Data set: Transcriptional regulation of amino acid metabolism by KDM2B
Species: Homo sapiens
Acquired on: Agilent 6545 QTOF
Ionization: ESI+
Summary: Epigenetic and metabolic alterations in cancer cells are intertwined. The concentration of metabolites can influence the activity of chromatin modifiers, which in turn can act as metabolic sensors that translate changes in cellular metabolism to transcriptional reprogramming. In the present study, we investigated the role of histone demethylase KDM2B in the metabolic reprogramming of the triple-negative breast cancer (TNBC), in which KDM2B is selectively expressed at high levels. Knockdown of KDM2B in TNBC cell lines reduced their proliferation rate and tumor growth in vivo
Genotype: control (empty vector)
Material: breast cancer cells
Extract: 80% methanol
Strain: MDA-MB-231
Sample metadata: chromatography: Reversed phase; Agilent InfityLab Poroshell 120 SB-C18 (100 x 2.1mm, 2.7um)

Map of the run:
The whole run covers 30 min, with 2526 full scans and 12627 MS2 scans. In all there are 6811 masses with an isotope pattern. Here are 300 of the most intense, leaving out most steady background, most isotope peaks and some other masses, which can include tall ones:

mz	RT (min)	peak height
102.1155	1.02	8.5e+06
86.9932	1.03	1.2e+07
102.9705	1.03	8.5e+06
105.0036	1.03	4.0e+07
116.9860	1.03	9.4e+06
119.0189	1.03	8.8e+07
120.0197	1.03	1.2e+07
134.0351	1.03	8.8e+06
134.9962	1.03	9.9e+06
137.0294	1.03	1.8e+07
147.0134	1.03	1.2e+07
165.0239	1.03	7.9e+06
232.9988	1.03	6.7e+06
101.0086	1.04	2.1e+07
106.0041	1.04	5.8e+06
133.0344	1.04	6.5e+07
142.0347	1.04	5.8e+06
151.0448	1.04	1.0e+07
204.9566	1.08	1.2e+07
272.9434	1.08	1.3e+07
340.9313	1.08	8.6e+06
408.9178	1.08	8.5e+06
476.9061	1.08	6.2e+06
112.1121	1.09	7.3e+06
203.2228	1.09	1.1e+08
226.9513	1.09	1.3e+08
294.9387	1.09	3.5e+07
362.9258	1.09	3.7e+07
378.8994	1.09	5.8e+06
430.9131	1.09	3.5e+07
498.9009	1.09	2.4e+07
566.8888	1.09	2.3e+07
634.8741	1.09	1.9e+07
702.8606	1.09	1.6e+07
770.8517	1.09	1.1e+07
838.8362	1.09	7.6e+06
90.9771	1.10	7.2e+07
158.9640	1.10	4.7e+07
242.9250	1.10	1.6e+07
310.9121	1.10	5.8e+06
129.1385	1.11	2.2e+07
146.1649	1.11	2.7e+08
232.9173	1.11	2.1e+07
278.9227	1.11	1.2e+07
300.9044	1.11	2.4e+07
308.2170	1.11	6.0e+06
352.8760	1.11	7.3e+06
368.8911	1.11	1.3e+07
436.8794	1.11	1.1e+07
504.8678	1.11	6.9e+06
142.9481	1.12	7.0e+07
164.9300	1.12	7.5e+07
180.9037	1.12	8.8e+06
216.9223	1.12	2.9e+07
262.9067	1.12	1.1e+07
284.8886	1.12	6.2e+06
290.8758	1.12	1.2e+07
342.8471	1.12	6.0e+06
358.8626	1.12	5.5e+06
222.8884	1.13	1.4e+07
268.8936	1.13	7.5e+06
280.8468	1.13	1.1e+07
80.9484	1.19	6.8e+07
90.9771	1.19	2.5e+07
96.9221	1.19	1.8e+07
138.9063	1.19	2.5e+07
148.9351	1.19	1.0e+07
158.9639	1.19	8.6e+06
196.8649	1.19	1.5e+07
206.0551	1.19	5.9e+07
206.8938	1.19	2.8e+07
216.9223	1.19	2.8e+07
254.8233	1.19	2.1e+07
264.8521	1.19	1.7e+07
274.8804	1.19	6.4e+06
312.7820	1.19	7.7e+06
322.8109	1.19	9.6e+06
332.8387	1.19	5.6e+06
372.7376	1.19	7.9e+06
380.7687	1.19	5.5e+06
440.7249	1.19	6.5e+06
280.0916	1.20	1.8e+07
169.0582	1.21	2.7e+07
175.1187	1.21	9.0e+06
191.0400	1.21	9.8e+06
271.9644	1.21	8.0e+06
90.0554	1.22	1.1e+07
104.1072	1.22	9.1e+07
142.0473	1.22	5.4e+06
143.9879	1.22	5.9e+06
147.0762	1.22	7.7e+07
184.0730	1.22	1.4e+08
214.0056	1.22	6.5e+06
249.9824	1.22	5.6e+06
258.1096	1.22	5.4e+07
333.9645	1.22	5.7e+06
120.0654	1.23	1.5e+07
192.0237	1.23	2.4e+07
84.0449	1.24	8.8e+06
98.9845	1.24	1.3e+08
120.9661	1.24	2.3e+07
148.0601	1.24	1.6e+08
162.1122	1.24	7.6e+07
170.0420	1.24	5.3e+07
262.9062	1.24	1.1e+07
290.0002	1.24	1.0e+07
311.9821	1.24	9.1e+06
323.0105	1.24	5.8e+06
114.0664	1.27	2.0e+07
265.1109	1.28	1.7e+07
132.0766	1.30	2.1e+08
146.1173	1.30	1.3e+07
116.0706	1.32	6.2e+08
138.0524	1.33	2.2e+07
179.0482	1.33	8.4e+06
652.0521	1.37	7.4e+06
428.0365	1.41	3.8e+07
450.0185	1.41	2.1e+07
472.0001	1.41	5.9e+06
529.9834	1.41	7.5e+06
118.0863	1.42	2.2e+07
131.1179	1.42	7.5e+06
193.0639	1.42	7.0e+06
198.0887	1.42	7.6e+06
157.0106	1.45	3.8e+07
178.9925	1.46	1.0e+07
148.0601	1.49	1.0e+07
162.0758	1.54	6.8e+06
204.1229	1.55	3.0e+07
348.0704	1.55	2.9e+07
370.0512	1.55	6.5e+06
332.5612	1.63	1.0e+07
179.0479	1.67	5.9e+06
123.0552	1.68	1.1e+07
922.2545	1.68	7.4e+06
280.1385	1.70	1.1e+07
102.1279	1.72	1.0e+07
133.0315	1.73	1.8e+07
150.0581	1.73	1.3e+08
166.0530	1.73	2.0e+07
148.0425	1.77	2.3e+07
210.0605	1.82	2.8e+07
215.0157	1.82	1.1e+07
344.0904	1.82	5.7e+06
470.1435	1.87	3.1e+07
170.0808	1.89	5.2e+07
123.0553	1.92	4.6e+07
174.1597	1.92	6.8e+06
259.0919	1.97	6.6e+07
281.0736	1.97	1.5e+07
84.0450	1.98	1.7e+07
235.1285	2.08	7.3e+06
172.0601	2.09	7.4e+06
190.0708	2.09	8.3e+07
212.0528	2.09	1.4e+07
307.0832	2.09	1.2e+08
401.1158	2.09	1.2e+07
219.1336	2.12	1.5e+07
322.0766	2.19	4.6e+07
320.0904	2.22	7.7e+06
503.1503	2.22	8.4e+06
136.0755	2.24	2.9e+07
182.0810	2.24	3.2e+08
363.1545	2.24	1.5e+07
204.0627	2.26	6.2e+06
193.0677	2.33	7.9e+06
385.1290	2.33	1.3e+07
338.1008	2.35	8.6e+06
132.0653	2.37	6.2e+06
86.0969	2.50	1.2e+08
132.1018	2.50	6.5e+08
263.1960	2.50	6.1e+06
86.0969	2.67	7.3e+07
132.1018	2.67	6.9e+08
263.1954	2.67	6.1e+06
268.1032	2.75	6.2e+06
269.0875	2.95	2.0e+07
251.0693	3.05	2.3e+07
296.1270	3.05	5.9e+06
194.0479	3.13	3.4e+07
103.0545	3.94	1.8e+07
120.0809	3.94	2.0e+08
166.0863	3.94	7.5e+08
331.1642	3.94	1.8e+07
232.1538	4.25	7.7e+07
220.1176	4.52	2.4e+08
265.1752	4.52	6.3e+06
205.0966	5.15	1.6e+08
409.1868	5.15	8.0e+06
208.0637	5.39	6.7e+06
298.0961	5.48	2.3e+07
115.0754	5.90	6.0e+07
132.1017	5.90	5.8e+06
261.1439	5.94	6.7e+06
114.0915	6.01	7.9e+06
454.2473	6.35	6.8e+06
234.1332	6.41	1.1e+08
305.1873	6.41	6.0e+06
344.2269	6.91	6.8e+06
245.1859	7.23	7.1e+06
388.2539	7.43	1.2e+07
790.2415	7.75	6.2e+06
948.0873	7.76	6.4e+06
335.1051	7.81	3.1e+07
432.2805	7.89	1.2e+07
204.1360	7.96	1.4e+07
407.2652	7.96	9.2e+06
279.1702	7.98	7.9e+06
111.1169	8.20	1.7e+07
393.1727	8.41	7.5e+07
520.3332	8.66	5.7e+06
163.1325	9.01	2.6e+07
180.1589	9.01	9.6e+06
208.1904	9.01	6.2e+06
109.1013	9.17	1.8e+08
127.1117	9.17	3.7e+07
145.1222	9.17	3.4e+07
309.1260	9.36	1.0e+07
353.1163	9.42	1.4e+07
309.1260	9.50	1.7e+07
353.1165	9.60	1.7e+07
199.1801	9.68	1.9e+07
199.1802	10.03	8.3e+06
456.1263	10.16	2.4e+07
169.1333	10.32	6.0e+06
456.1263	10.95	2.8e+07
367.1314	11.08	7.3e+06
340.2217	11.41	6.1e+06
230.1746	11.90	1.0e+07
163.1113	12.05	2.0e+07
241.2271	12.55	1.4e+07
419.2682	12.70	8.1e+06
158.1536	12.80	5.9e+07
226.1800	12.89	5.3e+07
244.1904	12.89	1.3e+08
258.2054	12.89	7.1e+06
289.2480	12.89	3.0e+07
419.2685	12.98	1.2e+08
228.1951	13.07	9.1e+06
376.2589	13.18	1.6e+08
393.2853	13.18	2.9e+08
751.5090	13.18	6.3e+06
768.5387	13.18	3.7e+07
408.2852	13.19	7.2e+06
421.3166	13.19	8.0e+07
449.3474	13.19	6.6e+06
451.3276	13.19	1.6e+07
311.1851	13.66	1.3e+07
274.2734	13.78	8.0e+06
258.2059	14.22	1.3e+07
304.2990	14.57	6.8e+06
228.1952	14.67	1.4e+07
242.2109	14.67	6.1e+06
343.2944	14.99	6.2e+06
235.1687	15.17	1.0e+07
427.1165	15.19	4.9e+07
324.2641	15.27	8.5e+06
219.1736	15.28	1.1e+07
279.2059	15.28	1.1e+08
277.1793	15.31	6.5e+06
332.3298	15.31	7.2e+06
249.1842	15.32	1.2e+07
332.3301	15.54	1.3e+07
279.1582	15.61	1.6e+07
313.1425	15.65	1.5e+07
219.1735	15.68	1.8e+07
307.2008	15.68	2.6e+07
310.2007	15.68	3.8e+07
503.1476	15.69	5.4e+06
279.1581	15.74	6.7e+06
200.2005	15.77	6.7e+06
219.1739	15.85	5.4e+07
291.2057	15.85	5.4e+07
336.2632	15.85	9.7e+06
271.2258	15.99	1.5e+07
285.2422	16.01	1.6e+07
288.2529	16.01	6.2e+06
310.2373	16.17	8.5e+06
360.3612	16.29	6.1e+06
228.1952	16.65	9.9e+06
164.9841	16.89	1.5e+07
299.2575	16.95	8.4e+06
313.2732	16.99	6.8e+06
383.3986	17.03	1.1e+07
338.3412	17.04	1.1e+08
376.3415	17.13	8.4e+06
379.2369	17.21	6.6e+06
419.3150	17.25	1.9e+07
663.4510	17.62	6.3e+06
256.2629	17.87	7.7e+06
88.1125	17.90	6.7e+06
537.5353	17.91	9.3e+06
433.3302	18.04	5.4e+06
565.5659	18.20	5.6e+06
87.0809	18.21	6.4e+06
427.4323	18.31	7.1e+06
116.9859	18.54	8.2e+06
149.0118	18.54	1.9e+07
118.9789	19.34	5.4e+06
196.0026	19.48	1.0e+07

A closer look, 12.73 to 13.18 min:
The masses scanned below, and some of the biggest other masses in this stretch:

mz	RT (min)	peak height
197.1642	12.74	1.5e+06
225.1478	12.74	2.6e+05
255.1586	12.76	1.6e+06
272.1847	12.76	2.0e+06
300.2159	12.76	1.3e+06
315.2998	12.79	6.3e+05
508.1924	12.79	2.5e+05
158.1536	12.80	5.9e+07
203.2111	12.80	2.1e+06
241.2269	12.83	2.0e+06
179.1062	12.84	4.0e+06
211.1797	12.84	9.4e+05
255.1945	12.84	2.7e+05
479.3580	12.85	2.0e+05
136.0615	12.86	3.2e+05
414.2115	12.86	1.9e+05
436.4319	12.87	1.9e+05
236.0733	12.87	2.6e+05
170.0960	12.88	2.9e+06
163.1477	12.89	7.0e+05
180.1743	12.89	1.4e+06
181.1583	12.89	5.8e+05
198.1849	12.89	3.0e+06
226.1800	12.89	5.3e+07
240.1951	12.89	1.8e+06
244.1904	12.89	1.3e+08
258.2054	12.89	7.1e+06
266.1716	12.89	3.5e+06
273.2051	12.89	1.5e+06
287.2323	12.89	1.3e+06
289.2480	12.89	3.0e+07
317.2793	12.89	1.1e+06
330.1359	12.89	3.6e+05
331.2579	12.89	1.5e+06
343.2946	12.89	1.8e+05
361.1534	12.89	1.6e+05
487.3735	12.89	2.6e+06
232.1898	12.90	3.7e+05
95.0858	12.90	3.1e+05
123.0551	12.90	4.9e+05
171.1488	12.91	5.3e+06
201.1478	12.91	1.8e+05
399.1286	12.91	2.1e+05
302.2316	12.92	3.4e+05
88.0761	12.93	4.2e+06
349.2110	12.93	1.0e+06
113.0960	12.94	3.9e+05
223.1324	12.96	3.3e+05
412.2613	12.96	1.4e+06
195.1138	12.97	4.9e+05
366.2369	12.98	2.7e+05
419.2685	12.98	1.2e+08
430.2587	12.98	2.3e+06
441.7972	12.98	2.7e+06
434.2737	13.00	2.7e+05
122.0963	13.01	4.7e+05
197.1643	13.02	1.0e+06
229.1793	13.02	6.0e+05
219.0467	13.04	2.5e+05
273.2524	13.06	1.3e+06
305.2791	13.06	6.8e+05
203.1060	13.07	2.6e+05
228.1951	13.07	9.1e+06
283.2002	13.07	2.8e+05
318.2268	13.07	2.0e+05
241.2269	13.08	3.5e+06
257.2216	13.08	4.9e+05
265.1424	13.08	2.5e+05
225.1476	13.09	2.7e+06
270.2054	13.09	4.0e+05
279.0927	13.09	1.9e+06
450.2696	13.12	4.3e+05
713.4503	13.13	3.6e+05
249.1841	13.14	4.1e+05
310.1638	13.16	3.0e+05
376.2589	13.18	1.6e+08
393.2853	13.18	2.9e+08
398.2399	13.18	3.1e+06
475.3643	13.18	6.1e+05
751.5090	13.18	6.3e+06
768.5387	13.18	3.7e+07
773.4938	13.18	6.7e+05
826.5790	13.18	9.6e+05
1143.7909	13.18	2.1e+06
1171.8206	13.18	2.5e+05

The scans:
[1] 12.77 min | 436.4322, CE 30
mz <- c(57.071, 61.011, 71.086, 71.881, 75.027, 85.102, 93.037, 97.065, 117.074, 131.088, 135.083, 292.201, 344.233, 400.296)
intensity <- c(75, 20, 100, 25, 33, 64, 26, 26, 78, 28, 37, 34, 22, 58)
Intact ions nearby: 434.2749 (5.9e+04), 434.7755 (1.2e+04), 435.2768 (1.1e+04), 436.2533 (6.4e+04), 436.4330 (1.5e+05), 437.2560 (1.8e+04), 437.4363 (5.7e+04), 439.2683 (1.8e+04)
Fragments with one fitting formula: 97.065 C6H9O+, 85.102 C6H13+, 71.086 C5H11+. Formula: undetermined. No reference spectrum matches.

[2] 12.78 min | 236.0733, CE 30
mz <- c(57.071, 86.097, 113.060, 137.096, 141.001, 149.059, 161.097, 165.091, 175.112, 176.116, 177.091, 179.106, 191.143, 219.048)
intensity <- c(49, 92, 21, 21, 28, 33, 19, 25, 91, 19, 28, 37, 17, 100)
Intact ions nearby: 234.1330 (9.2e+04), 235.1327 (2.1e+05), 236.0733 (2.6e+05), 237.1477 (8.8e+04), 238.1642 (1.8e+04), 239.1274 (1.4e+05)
Likely formula C12H10O2S ([M+NH4]+, ion C12H14NO2S+). This scan alone may not settle the call. (p = 0.72).
Possible structures for C12H10O2S [M+NH4]+ (probability):
Diphenylsulfone, O=S(=O)(c1ccccc1)c1ccccc1 0.12
(3-methoxythiophen-2-yl)-phenylmethanone, COc1ccsc1C(=O)c1ccccc1 0.03
something else 0.85
Peak assignments:
57.071 C4H9+
113.060 C6H9O2+
137.096 C9H13O+
141.001 C6H5O2S+
149.059 C9H9O2+
161.097 C11H13O+
165.091 C10H13O2+
177.091 C11H13O2+
219.048 C12H11O2S+

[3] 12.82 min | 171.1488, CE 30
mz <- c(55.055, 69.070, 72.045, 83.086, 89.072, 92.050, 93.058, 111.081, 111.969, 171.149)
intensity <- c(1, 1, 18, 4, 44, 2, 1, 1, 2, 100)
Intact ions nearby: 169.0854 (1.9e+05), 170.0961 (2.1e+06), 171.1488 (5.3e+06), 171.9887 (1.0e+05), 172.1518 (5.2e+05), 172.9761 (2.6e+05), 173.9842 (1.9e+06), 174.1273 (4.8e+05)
The ion is C9H19N2O+. (p = 1.00).
Peak assignments:
72.045 C3H6NO+
83.086 C6H11+
89.072 C3H9N2O+
171.149 C9H19N2O+ precursor

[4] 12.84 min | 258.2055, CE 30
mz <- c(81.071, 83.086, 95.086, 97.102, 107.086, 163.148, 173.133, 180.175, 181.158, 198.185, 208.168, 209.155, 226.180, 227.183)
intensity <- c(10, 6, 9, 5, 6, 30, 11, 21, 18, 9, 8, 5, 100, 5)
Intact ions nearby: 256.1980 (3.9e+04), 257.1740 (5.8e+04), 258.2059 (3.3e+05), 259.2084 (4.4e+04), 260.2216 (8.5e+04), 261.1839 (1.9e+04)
Likely formula C14H27NO3 ([M+H]+, ion C14H28NO3+).

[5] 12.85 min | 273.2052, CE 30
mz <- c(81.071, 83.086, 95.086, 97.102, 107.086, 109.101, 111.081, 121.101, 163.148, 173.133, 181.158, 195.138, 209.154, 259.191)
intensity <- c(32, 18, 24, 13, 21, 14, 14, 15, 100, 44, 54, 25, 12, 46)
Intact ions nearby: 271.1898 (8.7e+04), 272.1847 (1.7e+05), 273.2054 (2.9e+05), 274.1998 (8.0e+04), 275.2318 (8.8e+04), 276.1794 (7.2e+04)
Likely formula C15H28O4 ([M+H]+, ion C15H29O4+). (p = 0.97).
Possible structures for C15H28O4 [M+H]+ (probability):
Dimethyl brassylate, COC(=O)CCCCCCCCCCCC(=O)OC 0.15
something else 0.85
Peak assignments:
81.071 C6H9+
83.086 C6H11+
95.086 C7H11+
97.102 C7H13+
107.086 C8H11+
109.101 C8H13+
111.081 C7H11O+
121.101 C9H13+
163.148 C12H19+
173.133 C13H17+
209.154 C13H21O2+
259.191 C14H27O4+

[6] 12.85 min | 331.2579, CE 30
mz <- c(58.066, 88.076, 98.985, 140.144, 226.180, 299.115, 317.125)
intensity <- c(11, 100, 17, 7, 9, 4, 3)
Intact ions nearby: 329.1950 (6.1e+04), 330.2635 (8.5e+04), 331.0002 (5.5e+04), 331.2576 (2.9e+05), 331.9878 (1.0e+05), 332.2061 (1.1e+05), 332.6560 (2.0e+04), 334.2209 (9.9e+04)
Fragments with one fitting formula: 140.144 C9H18N+, 88.076 C4H10NO+, 58.066 C3H8N+. Tentative formulas, best first: C17H35N2O4+ 0.43. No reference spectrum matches.

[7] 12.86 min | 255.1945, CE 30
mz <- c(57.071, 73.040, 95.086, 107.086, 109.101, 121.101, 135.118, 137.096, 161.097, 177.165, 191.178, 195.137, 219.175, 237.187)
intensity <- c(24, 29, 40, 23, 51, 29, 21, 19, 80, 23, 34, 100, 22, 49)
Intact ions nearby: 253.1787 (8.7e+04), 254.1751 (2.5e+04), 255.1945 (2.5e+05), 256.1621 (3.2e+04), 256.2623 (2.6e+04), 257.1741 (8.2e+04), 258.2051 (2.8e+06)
Likely formula C15H26O3 ([M+H]+, ion C15H27O3+). (p = 0.82).
Peak assignments:
57.071 C4H9+
95.086 C7H11+
107.086 C8H11+
109.101 C8H13+
121.101 C9H13+
135.118 C10H15+
137.096 C9H13O+
177.165 C13H21+
219.175 C15H23O+
237.187 C15H25O2+

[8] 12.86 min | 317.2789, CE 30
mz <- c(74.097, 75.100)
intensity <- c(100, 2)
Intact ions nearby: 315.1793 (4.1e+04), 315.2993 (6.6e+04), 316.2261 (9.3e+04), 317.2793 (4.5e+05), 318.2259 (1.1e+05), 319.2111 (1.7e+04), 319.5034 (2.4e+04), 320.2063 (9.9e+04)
Best ion formula, uncertain: C17H37N2O3+. (p = 0.79).
Peak assignments:
74.097 C4H12N+

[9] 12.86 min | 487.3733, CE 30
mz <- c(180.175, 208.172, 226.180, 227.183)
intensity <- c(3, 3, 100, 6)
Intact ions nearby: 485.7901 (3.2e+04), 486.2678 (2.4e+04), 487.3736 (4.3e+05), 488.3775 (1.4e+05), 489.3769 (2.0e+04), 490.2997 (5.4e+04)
The ion is C26H51N2O6+. This ion alone may not settle the call.

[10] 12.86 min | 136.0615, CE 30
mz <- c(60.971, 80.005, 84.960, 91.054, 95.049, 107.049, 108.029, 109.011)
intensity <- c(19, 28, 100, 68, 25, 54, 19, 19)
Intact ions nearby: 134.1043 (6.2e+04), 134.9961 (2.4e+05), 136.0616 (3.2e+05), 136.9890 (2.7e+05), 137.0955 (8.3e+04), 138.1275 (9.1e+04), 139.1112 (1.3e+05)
Best ion formula, uncertain: C5H6N5+.

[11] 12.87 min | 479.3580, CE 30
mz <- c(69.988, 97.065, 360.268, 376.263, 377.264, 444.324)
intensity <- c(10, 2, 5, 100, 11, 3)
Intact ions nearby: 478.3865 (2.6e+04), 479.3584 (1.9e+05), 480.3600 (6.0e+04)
Tentative formulas, best first: C26H47N4O4+ 0.38; C25H51O8+ 0.08. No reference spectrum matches.

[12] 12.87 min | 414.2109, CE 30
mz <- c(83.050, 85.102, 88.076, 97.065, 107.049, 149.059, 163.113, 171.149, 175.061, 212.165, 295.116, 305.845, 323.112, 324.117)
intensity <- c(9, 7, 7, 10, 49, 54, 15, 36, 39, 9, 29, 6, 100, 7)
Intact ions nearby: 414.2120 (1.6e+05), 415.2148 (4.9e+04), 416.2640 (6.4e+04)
Fragments with one fitting formula: 163.113 C11H15O+, 97.065 C6H9O+, 88.076 C4H10NO+, 85.102 C6H13+, 83.050 C5H7O+. Formula: undetermined. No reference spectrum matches.

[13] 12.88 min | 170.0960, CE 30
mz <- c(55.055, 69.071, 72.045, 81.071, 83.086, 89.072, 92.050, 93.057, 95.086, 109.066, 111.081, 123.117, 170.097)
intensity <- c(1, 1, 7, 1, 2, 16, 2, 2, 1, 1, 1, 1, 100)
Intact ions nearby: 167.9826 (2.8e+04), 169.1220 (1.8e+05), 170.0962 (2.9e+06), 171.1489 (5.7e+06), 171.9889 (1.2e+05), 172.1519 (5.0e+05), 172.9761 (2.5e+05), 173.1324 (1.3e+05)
The ion is C12H12N+.

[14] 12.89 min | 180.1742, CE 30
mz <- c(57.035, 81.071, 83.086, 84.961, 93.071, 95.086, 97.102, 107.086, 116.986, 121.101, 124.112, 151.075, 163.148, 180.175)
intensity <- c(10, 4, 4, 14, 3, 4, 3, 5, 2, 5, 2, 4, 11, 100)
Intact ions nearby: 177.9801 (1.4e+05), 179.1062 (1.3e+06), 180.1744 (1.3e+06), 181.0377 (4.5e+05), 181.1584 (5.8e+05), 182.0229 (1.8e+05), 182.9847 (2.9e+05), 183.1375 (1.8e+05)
Appears at about the same time as scan 4, whose fragments include this mass, so it may be a piece formed before the scan. Going by this scan only: The ion is C12H22N+. Possibly formed in the source. (p = 1.00).
Peak assignments:
81.071 C6H9+
83.086 C6H11+
93.071 C7H9+
95.086 C7H11+
97.102 C7H13+
107.086 C8H11+
121.101 C9H13+
124.112 C8H14N+
163.148 C12H19+
180.175 C12H22N+ precursor

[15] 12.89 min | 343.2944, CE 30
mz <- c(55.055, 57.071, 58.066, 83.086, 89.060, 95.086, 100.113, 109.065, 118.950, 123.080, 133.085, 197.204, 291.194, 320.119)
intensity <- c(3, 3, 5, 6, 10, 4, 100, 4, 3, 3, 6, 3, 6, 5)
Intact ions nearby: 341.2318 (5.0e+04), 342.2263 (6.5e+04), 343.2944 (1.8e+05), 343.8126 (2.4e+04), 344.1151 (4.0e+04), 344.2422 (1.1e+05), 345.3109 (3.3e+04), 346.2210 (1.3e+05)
Tentative formulas, best first: C19H39N2O3+ 0.79. Under C19H39N2O3+: peaks explained: 100.113 C6H14N+, 95.086 C7H11+, 83.086 C6H11+, 58.066 C3H8N+. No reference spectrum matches.

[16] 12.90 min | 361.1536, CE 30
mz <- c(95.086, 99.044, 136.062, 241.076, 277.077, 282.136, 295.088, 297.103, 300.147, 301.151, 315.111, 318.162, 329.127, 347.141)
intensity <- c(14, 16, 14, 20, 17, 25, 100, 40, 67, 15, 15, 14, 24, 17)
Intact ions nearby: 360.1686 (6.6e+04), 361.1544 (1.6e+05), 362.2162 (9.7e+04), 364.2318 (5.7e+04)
Tentative formulas, best first: C22H21N2O3+ 0.51. Top candidate: [M+H]+ of C22H20N2O3. Under C22H21N2O3+: fragment formulas: 347.141 C21H19N2O3+, 297.103 C20H13N2O+, 295.088 C20H11N2O+, 241.076 C17H9N2+, 99.044 C5H7O2+, 95.086 C7H11+. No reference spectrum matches.

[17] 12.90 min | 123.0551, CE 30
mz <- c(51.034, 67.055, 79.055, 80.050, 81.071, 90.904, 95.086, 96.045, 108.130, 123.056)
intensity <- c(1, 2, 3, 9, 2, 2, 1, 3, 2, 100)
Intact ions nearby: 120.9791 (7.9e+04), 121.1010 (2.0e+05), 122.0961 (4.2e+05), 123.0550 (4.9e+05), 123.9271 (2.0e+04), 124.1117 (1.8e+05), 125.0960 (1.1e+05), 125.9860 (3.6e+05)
Likely Nicotinamide, NC(=O)c1cccnc1 (C6H6N2O, [M+H]+). (p = 0.88).
Possible structures for C6H6N2O [M+H]+ (probability):
Nicotinamide, NC(=O)c1cccnc1 0.88
Isonicotinamide, NC(=O)c1ccncc1 0.06
something else 0.06
Peak assignments:
67.055 C5H7+
80.050 C5H6N+
96.045 C5H6NO+
123.056 C6H7N2O+ precursor

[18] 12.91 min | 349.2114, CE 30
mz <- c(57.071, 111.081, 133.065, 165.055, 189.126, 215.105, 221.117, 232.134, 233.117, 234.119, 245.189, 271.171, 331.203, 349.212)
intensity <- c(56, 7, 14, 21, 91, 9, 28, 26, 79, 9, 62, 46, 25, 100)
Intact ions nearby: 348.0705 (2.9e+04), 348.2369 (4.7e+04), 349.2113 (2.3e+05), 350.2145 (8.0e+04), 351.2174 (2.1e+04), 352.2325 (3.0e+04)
Precursor loses H2O to 331.203. Fragments with one fitting formula: 111.081 C7H11O+. Formula: undetermined. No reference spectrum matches.

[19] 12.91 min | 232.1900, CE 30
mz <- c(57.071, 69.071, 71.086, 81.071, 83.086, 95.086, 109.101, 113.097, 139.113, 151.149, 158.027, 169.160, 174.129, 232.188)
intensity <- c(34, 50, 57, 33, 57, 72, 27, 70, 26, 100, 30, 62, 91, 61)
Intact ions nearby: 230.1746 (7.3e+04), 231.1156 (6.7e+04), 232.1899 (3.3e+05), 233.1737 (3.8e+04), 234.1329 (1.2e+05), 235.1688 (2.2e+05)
Fragments with one fitting formula: 169.160 C11H21O+, 113.097 C7H13O+, 83.086 C6H11+, 71.086 C5H11+, 69.071 C5H9+. Formula: undetermined. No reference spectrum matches.

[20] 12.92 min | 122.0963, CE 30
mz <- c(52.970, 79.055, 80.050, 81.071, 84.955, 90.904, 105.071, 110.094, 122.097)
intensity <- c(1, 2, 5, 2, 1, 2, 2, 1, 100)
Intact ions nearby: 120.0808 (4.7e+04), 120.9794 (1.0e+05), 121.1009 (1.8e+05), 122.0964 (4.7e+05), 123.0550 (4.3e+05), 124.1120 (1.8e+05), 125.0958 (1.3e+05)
The ion is C8H12N+. (p = 0.93).
Peak assignments:
79.055 C6H7+
80.050 C5H6N+
81.071 C6H9+
105.071 C8H9+
122.097 C8H12N+ precursor

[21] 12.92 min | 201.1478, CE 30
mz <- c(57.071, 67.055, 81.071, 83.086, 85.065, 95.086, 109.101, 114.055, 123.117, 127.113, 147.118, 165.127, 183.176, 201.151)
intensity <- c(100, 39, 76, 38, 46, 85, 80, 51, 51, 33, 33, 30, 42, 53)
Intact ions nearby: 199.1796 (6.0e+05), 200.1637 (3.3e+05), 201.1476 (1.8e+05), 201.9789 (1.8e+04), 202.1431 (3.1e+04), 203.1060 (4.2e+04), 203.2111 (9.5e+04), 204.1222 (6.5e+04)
Precursor loses 2 H2O to 165.127, 3 H2O to 147.118. Fragments with one fitting formula: 127.113 C8H15O+, 123.117 C9H15+, 109.101 C8H13+, 95.086 C7H11+, 85.065 C5H9O+, 83.086 C6H11+, 81.071 C6H9+. Formula: undetermined. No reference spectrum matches.

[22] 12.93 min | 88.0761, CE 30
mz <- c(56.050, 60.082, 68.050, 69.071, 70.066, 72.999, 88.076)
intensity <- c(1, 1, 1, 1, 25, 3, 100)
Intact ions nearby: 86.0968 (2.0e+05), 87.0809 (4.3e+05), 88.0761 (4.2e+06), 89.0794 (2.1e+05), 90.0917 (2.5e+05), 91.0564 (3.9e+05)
The ion is C4H10NO+. (p = 0.92).
Possible structures (probability):
Diethanolamine, OCCNCCO as [M+H-H2O]+ 0.28
1,2-dimethylaziridin-2-ol, CN1CC1(C)O as [M+H]+ 0.05
2-(1-Aziridinyl)ethanol, OCCN1CC1 as [M+H]+ 0.04
something else 0.63
Peak assignments:
56.050 C3H6N+
70.066 C4H8N+
88.076 C4H10NO+ precursor

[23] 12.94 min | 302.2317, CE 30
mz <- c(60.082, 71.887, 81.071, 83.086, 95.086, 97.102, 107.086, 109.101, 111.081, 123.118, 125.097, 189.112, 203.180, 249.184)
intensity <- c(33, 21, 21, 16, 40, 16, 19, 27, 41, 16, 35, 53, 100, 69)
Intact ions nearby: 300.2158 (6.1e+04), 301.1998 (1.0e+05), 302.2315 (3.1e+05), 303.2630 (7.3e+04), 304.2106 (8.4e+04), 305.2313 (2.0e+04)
The ion is C16H32NO4+. (p = 1.00).
Peak assignments:
81.071 C6H9+
83.086 C6H11+
95.086 C7H11+
97.102 C7H13+
107.086 C8H11+
109.101 C8H13+
111.081 C7H11O+
123.118 C9H15+
125.097 C8H13O+
189.112 C9H17O4+
203.180 C15H23+

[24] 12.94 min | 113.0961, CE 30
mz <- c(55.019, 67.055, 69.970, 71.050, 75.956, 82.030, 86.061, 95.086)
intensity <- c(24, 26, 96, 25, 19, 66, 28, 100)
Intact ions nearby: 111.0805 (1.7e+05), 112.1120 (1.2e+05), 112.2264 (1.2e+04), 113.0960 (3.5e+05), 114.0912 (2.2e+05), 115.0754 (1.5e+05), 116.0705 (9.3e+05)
Likely formula C7H12O ([M+H]+, ion C7H13O+).

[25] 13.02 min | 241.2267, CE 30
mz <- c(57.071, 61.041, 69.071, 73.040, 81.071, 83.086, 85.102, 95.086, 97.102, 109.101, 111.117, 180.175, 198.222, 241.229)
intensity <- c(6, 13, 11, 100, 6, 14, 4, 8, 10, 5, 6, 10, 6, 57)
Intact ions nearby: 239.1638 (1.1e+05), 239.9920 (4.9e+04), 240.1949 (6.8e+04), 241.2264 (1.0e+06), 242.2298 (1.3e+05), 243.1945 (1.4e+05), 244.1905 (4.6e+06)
Likely formula C14H28N2O ([M+H]+, ion C14H29N2O+). (p = 0.86).
Possible structures for C14H28N2O [M+H]+ (probability):
4-undecylimidazolidin-2-one, CCCCCCCCCCCC1CNC(=O)N1 0.08
5,5-dipentyl-1,3-diazinan-2-one, CCCCCC1(CCCCC)CNC(=O)NC1 0.07
4,5,6-tri(propan-2-yl)-1,3-diazepan-2-one, CC(C)C1CNC(=O)NC(C(C)C)C1C(C)C 0.04
CCCCCC1(CCCCC)CCNC(=O)N1 (in silico) 0.03
something else 0.78
Peak assignments:
57.071 C4H9+
69.071 C5H9+
73.040 C2H5N2O+
81.071 C6H9+
83.086 C6H11+
85.102 C6H13+
95.086 C7H11+
97.102 C7H13+
109.101 C8H13+
111.117 C8H15+
180.175 C12H22N+
198.222 C13H28N+
241.229 C14H29N2O+ precursor

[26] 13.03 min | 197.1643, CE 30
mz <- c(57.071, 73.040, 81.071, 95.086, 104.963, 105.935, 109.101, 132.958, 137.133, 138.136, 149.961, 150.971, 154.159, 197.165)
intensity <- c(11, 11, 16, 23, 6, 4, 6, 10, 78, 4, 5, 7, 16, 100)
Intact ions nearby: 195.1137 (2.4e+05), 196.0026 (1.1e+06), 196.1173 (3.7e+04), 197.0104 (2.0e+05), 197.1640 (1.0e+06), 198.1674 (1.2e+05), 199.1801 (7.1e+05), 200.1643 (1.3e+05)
Likely formula C11H20N2O ([M+H]+, ion C11H21N2O+). (p = 0.92).
Possible structures for C11H20N2O [M+H]+ (probability):
CC(C)=CCCC(C)=CCNC(N)=O (in silico) 0.06
7,7,9-trimethyl-1-oxa-3-azaspiro[4.5]dec-2-en-2-amine, CC1CC(C)(C)CC2(CN=C(N)O2)C1 0.05
something else 0.89
Peak assignments:
57.071 C4H9+
73.040 C2H5N2O+
81.071 C6H9+
95.086 C7H11+
109.101 C8H13+
137.133 C10H17+
154.159 C10H20N+
197.165 C11H21N2O+ precursor

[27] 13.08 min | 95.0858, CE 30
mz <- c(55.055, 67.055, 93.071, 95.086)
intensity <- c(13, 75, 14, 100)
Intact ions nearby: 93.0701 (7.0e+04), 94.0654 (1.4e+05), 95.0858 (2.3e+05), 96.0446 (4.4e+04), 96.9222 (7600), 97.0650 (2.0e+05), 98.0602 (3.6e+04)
The ion is C7H11+. (p = 0.99).
Peak assignments:
55.055 C4H7+
67.055 C5H7+
95.086 C7H11+ precursor

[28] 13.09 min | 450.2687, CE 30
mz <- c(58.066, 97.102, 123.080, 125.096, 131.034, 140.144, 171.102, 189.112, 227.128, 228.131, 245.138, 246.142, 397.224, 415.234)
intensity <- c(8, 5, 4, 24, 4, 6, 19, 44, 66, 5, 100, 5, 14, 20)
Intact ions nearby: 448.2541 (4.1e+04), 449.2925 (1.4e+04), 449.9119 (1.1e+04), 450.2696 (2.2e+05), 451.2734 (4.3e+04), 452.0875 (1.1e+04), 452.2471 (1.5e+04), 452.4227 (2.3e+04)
The ion is C21H40NO9+. (p = 1.00). Likely class: Glycerolipids.
Peak assignments:
97.102 C7H13+
125.096 C8H13O+
131.034 C5H7O4+
171.102 C9H15O3+
189.112 C9H17O4+
227.128 C12H19O4+
397.224 C21H33O7+
415.234 C21H35O8+

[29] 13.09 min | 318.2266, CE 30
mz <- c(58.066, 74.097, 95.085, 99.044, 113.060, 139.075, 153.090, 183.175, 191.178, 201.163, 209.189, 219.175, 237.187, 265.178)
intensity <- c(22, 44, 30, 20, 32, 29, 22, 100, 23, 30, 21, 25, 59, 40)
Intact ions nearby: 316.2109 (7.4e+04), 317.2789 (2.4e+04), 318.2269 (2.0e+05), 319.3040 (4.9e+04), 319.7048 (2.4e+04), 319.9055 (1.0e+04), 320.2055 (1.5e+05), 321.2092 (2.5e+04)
Best ion formula, uncertain: C16H32NO5+. (p = 0.63).
Peak assignments:
95.085 C7H11+
99.044 C5H7O2+
113.060 C6H9O2+
139.075 C8H11O2+
183.175 C12H23O+
219.175 C15H23O+
237.187 C15H25O2+

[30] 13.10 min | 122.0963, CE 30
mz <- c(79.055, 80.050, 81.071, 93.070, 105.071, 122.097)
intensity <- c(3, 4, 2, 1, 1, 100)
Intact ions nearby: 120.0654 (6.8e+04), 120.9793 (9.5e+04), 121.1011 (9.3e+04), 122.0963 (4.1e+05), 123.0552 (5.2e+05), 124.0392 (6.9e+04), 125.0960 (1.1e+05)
The ion is C8H12N+. (p = 0.99).
Peak assignments:
79.055 C6H7+
80.050 C5H6N+
81.071 C6H9+
93.070 C7H9+
105.071 C8H9+
122.097 C8H12N+ precursor

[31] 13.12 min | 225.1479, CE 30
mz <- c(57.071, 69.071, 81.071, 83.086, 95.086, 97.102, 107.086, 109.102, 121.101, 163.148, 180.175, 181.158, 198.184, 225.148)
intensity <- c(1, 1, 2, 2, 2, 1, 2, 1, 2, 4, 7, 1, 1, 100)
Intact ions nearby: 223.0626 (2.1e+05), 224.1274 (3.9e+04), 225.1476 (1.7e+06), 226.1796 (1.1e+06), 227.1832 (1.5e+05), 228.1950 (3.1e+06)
Precursor loses CO2 to 181.158. Fragments with one fitting formula: 163.148 C12H19+, 109.102 C8H13+, 107.086 C8H11+, 97.102 C7H13+, 95.086 C7H11+, 83.086 C6H11+, 81.071 C6H9+, 69.071 C5H9+. Formula: undetermined. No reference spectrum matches.

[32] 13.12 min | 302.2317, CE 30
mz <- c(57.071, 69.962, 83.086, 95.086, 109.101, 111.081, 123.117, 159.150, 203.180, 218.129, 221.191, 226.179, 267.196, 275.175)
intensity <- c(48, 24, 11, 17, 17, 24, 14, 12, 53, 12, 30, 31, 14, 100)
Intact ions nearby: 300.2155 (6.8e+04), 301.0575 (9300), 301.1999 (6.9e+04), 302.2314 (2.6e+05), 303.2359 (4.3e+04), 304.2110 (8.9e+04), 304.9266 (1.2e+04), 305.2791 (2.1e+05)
The ion is C16H32NO4+. (p = 0.98).
Peak assignments:
57.071 C4H9+
83.086 C6H11+
95.086 C7H11+
109.101 C8H13+
111.081 C7H11O+
123.117 C9H15+
203.180 C15H23+
221.191 C15H25O+
267.196 C16H27O3+

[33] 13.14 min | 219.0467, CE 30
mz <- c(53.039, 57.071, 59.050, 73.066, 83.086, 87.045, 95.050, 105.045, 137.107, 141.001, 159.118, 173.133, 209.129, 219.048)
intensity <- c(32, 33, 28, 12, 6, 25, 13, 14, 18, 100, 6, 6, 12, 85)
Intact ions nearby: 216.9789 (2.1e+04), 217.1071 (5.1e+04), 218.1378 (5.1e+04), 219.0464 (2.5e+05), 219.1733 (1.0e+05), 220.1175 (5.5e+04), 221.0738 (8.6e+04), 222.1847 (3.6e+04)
Likely Diphenylsulfone, O=S(=O)(c1ccccc1)c1ccccc1 (C12H10O2S, [M+H]+). (p = 0.88).
Possible structures for C12H10O2S [M+H]+ (probability):
Diphenylsulfone, O=S(=O)(c1ccccc1)c1ccccc1 0.88
something else 0.12
Peak assignments:
53.039 C4H5+
87.045 C4H7O2+
95.050 C6H7O+
141.001 C6H5O2S+ (piece *S(=O)(=O)c1ccccc1)
219.048 C12H11O2S+ precursor

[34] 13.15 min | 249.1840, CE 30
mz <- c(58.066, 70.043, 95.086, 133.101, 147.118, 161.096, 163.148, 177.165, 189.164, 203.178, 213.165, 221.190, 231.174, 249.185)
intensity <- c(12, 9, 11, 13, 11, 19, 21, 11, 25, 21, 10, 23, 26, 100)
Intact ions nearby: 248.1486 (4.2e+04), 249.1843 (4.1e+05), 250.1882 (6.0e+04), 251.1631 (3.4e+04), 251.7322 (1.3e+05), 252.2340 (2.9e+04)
Likely formula C16H24O2 ([M+H]+, ion C16H25O2+). (p = 0.86).
Peak assignments:
95.086 C7H11+
133.101 C10H13+
147.118 C11H15+
161.096 C11H13O+
163.148 C12H19+
177.165 C13H21+
189.164 C14H21+
213.165 C16H21+
221.190 C15H25O+
249.185 C16H25O2+ precursor

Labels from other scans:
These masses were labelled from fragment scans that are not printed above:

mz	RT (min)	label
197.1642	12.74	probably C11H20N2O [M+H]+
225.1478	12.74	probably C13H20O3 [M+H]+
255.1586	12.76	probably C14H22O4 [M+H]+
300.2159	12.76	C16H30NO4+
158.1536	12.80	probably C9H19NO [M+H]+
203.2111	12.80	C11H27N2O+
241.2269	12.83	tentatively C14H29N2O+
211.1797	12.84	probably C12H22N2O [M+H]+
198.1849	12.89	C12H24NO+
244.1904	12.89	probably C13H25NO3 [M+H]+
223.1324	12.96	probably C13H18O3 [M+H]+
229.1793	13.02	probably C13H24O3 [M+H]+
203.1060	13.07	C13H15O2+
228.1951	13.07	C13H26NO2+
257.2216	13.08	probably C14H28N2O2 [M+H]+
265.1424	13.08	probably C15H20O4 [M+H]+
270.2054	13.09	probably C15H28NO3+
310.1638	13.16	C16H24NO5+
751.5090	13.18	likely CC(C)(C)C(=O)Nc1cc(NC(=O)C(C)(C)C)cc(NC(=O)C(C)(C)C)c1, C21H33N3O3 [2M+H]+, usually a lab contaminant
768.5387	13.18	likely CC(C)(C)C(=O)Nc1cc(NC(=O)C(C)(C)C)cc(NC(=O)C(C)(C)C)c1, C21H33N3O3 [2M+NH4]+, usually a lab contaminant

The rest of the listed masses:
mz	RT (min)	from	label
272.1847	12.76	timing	probably [M+NH4]+ of the molecule that gives 255.1586 (C14H22O4)
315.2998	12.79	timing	probably [2M+H]+ of the molecule that gives 158.1536 (C9H19NO)
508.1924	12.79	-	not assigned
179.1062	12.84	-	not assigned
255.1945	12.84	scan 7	probably C15H26O3 [M+H]+
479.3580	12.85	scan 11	not assigned
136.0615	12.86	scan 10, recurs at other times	tentatively C5H6N5+ (perhaps background, or a peak's tail)
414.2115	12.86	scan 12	not assigned
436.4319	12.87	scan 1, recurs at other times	not assigned (perhaps background, or a peak's tail)
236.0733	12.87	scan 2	probably C12H10O2S [M+NH4]+
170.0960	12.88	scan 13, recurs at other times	probably C12H12N+ (perhaps background, or a peak's tail)
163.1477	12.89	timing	probably an in-source fragment of the molecule that gives 258.2054 (C14H27NO3)
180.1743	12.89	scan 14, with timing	C12H22N+, probably an in-source fragment of the molecule that gives 258.2054 (C14H27NO3)
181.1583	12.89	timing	probably an in-source fragment of the molecule that gives 258.2054 (C14H27NO3)
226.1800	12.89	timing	probably [M+H-H2O]+ of the molecule that gives 244.1904 (C13H25NO3)
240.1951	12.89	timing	probably [M+H-H2O]+ of the molecule that gives 258.2054 (C14H27NO3)
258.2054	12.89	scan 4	probably C14H27NO3 [M+H]+
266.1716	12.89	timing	probably [M+Na]+ of the molecule that gives 244.1904 (C13H25NO3)
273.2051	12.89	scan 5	probably C15H28O4 [M+H]+
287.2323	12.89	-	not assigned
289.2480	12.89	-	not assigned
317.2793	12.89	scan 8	tentatively C17H37N2O3+
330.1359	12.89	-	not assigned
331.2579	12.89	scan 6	not assigned
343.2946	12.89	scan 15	not assigned
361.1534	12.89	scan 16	not assigned
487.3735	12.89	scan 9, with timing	probably [2M+H]+ of the molecule that gives 244.1904 (C13H25NO3)
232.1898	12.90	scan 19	not assigned
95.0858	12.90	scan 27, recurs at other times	C7H11+ (perhaps background, or a peak's tail)
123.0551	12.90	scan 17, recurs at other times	likely Nicotinamide, C6H6N2O [M+H]+ (perhaps background, or a peak's tail)
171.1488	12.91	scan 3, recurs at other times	C9H19N2O+ (perhaps background, or a peak's tail)
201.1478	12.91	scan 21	not assigned
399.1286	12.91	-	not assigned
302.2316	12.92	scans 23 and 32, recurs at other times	C16H32NO4+ (perhaps background, or a peak's tail)
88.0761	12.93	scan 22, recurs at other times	C4H10NO+ (perhaps background, or a peak's tail)
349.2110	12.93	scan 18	not assigned
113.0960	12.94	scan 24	probably C7H12O [M+H]+
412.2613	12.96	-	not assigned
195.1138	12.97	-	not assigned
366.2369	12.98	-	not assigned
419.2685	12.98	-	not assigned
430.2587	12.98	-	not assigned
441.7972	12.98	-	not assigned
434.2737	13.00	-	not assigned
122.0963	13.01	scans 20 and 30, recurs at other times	C8H12N+ (perhaps background, or a peak's tail)
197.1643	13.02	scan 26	probably C11H20N2O [M+H]+
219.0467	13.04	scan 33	likely Diphenylsulfone, C12H10O2S [M+H]+, usually a lab contaminant
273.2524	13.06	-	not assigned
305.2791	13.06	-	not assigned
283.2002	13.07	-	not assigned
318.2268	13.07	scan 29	tentatively C16H32NO5+
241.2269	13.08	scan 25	probably C14H28N2O [M+H]+
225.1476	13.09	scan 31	not assigned
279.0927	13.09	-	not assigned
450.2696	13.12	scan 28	C21H40NO9+
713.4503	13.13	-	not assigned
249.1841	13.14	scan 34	probably C16H24O2 [M+H]+
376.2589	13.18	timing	probably [M+H]+ of the molecule that gives 768.5387 (C21H33N3O3), usually a lab contaminant
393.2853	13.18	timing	probably [M+NH4]+ of the molecule that gives 768.5387 (C21H33N3O3), usually a lab contaminant
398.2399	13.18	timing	probably [M+Na]+ of the molecule that gives 751.5090 (C21H33N3O3), usually a lab contaminant
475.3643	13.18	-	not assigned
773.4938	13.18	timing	probably [2M+Na]+ of the molecule that gives 768.5387 (C21H33N3O3), usually a lab contaminant
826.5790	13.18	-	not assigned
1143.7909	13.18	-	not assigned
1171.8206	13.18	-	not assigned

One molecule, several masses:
- At 12.76 min, 2 masses probably come from one molecule, C14H22O4: 255.1586 [M+H]+ and 272.1847 [M+NH4]+.
- At 12.80 min, 2 masses probably come from one molecule, C9H19NO: 158.1536 [M+H]+ and 315.2998 [2M+H]+.
- At 12.89 min, 5 masses probably come from one molecule, C14H27NO3: 258.2054 [M+H]+, 240.1951 [M+H-H2O]+, 163.1477 fragment, 180.1743 fragment and 181.1583 fragment.
- At 12.89 min, 4 masses probably come from one molecule, C13H25NO3: 244.1904 [M+H]+, 266.1716 [M+Na]+, 226.1800 [M+H-H2O]+ and 487.3735 [2M+H]+.
- At 13.18 min, 4 masses probably come from one molecule, likely CC(C)(C)C(=O)Nc1cc(NC(=O)C(C)(C)C)cc(NC(=O)C(C)(C)C)c1 (C21H33N3O3), usually a lab contaminant: 768.5387 [2M+NH4]+, 376.2589 [M+H]+, 393.2853 [M+NH4]+ and 773.4938 [2M+Na]+.
- At 13.18 min, 2 masses probably come from one molecule, likely CC(C)(C)C(=O)Nc1cc(NC(=O)C(C)(C)C)cc(NC(=O)C(C)(C)C)c1 (C21H33N3O3), usually a lab contaminant: 751.5090 [2M+H]+ and 398.2399 [M+Na]+.